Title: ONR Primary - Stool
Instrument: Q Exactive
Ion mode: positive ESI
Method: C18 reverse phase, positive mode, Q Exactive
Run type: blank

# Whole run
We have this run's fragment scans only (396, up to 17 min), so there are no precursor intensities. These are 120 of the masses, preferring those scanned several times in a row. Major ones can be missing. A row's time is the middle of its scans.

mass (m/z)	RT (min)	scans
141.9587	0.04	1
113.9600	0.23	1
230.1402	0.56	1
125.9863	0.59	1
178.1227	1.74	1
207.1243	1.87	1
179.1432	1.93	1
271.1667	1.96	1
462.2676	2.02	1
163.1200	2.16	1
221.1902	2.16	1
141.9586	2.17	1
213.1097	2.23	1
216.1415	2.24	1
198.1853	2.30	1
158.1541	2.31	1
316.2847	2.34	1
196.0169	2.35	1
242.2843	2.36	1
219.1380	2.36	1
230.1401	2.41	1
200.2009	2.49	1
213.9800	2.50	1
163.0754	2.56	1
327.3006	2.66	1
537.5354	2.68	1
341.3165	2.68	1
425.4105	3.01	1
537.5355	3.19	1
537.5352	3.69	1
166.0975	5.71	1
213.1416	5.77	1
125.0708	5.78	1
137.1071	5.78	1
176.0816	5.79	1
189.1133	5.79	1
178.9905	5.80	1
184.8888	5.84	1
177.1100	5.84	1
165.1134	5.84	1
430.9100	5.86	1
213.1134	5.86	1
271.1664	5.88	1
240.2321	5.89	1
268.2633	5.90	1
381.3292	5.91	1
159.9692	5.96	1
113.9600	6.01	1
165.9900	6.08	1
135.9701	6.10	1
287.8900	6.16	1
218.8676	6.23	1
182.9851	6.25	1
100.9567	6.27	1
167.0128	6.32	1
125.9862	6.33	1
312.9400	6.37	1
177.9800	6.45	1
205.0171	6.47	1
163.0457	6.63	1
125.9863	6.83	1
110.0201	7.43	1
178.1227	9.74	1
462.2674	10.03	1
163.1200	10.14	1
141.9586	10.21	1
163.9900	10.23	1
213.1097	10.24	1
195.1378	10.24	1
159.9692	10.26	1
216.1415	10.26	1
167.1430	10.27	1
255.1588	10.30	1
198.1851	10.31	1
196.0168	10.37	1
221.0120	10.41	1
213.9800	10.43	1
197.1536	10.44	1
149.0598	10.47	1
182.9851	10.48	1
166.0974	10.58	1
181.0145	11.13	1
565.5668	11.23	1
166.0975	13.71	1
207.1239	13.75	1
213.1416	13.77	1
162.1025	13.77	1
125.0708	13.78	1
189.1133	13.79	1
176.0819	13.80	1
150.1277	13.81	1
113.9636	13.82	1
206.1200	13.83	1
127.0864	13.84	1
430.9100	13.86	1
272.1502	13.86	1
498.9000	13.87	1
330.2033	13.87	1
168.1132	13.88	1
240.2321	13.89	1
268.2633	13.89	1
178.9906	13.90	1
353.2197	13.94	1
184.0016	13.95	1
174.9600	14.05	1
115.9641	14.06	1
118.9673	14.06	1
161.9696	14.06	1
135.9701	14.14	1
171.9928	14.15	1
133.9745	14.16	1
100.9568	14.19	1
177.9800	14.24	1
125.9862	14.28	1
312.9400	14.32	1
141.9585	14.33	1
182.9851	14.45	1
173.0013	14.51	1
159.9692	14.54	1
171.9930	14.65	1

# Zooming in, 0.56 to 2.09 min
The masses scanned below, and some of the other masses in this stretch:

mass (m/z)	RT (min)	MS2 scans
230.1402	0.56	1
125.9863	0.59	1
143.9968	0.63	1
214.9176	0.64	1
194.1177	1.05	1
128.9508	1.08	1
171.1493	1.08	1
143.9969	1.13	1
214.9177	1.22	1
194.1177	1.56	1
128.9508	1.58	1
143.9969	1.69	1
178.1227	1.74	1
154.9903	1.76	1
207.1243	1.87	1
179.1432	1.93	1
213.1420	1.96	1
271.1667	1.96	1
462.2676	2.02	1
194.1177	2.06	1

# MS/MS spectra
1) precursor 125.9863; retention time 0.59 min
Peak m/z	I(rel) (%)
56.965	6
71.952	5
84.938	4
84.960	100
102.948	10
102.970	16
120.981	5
Likely inorganic or metal-containing ion.

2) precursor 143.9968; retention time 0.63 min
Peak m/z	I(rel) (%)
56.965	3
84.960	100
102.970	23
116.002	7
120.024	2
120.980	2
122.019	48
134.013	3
Likely inorganic or metal-containing ion. A better scan would help confirm this.

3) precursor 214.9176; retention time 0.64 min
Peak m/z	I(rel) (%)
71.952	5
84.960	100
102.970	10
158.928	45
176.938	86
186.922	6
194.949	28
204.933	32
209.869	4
Likely inorganic or metal-containing ion.

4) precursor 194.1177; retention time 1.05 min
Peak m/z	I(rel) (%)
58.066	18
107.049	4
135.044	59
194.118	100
[M]+ of C11H16NO2; best candidate, uncertain: (4-carboxyphenyl)methyl-trimethylazanium, C[N+](C)(C)Cc1ccc(C(=O)O)cc1.
Peaks:
58.066 C3H8N+ (C8H8O2 lost)
107.049 C7H7O+ (C4H9NO lost)
135.044 C8H7O2+ (C3H9N lost)
194.118 C11H16NO2+ (precursor)
Possible structures for C11H16NO2 [M]+ (probability):
(4-carboxyphenyl)methyl-trimethylazanium, C[N+](C)(C)Cc1ccc(C(=O)O)cc1: 0.58
(3-carboxyphenyl)methyl-trimethylazanium, C[N+](C)(C)Cc1cccc(C(=O)O)c1: 0.06
other: 0.36

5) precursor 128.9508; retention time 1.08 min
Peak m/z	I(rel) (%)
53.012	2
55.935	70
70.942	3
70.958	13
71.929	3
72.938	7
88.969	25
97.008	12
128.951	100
Likely inorganic or metal-containing ion.

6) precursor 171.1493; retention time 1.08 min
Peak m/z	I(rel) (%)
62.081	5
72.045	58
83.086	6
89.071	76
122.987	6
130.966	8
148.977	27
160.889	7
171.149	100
Likely formula C9H18N2O ([M+H]+, ion C9H19N2O+).
Peaks:
72.045 C3H6NO+ (C6H13N lost)
83.086 C6H11+ (C3H8N2O lost)
89.071 C3H9N2O+ (C6H10 lost)
171.149 C9H19N2O+ (precursor)
Possible structures for C9H18N2O [M+H]+ (probability):
3-Cyclohexyl-1,1-dimethylurea, CN(C)C(=O)NC1CCCCC1: 0.14
other: 0.86

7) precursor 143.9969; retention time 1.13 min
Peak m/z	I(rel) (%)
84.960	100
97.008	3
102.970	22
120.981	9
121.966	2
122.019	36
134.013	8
Likely inorganic or metal-containing ion.

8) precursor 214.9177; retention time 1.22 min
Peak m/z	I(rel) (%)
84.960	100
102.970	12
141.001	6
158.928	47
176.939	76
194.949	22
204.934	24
Likely inorganic or metal-containing ion.

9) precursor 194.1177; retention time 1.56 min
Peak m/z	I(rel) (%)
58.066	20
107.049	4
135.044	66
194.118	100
[M]+ of C11H16NO2; best candidate, uncertain: (4-carboxyphenyl)methyl-trimethylazanium, C[N+](C)(C)Cc1ccc(C(=O)O)cc1.
Peaks:
58.066 C3H8N+ (C8H8O2 lost)
107.049 C7H7O+ (C4H9NO lost)
135.044 C8H7O2+ (C3H9N lost)
194.118 C11H16NO2+ (precursor)
Possible structures for C11H16NO2 [M]+ (probability):
(4-carboxyphenyl)methyl-trimethylazanium, C[N+](C)(C)Cc1ccc(C(=O)O)cc1: 0.58
(3-carboxyphenyl)methyl-trimethylazanium, C[N+](C)(C)Cc1cccc(C(=O)O)c1: 0.06
other: 0.36

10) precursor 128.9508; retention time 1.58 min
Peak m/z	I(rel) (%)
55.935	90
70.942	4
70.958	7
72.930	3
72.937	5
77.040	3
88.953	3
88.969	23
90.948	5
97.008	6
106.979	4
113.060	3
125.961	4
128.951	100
Likely inorganic or metal-containing ion.

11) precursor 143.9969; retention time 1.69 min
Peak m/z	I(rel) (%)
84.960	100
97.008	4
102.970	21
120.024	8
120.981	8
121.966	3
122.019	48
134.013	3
Likely inorganic or metal-containing ion. A better scan would help confirm this.

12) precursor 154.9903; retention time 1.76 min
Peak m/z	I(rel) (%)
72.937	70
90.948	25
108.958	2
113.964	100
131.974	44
Likely inorganic or metal-containing ion.

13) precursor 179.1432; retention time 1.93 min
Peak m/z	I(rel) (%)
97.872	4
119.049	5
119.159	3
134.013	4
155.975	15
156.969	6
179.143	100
Tentative composition C12H19O+. A better scan would help confirm this.

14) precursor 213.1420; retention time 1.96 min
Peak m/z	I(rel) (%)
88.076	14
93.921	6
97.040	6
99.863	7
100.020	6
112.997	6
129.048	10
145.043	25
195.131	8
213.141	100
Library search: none. No confident formula. Neutral losses: H2O to 195.131.

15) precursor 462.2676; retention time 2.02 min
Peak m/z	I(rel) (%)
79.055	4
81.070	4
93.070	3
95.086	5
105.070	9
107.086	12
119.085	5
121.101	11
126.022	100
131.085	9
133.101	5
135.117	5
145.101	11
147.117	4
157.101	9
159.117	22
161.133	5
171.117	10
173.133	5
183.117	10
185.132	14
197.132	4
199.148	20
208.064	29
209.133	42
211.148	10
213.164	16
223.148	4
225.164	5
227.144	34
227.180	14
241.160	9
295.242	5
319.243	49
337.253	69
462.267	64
Tentative composition C26H40NO4S+.
Peaks:
95.086 C7H11+
105.070 C8H9+
107.086 C8H11+
119.085 C9H11+
121.101 C9H13+
126.022 C2H8NO3S+
131.085 C10H11+
133.101 C10H13+
135.117 C10H15+
145.101 C11H13+
147.117 C11H15+
157.101 C12H13+
159.117 C12H15+
161.133 C12H17+
171.117 C13H15+
173.133 C13H17+
183.117 C14H15+
185.132 C14H17+
199.148 C15H19+
208.064 C7H14NO4S+
209.133 C16H17+
211.148 C16H19+
213.164 C16H21+
225.164 C17H21+
227.144 C16H19O+
227.180 C17H23+
241.160 C17H21O+
295.242 C22H31+ (C4H9NO4S lost)
319.243 C24H31+
337.253 C24H33O+ (C2H7NO3S lost)
462.267 C26H40NO4S+ (precursor)

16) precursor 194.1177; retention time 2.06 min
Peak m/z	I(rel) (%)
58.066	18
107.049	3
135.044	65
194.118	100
[M]+ of C11H16NO2; best candidate, uncertain: (4-carboxyphenyl)methyl-trimethylazanium, C[N+](C)(C)Cc1ccc(C(=O)O)cc1.
Peaks:
58.066 C3H8N+ (C8H8O2 lost)
135.044 C8H7O2+ (C3H9N lost)
194.118 C11H16NO2+ (precursor)
Possible structures for C11H16NO2 [M]+ (probability):
(4-carboxyphenyl)methyl-trimethylazanium, C[N+](C)(C)Cc1ccc(C(=O)O)cc1: 0.58
(3-carboxyphenyl)methyl-trimethylazanium, C[N+](C)(C)Cc1cccc(C(=O)O)c1: 0.06
other: 0.36

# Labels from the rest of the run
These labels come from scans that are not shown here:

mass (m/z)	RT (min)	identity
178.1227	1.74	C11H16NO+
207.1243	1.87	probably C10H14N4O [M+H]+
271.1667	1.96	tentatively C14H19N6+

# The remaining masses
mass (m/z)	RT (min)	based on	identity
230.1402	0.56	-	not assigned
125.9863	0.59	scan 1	probably an inorganic or metal-containing ion
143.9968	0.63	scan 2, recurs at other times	probably an inorganic or metal-containing ion (perhaps background, or a peak's tail)
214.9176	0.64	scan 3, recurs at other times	probably an inorganic or metal-containing ion (perhaps background, or a peak's tail)
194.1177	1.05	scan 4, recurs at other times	tentatively (4-carboxyphenyl)methyl-trimethylazanium, C11H16NO2 [M]+, usually a lab contaminant (perhaps background, or a peak's tail)
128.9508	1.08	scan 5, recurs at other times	probably an inorganic or metal-containing ion (perhaps background, or a peak's tail)
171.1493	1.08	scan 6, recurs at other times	probably C9H18N2O [M+H]+ (perhaps background, or a peak's tail)
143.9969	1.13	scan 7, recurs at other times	probably an inorganic or metal-containing ion (perhaps background, or a peak's tail)
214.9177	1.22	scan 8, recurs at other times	probably an inorganic or metal-containing ion (perhaps background, or a peak's tail)
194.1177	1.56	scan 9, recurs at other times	tentatively (4-carboxyphenyl)methyl-trimethylazanium, C11H16NO2 [M]+, usually a lab contaminant (perhaps background, or a peak's tail)
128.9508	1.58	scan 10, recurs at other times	probably an inorganic or metal-containing ion (perhaps background, or a peak's tail)
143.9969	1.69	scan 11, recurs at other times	probably an inorganic or metal-containing ion (perhaps background, or a peak's tail)
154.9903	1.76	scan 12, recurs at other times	probably an inorganic or metal-containing ion (perhaps background, or a peak's tail)
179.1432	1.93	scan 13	tentatively C12H19O+
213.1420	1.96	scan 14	not assigned
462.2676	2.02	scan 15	tentatively C26H40NO4S+
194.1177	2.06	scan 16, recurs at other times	tentatively (4-carboxyphenyl)methyl-trimethylazanium, C11H16NO2 [M]+, usually a lab contaminant (perhaps background, or a peak's tail)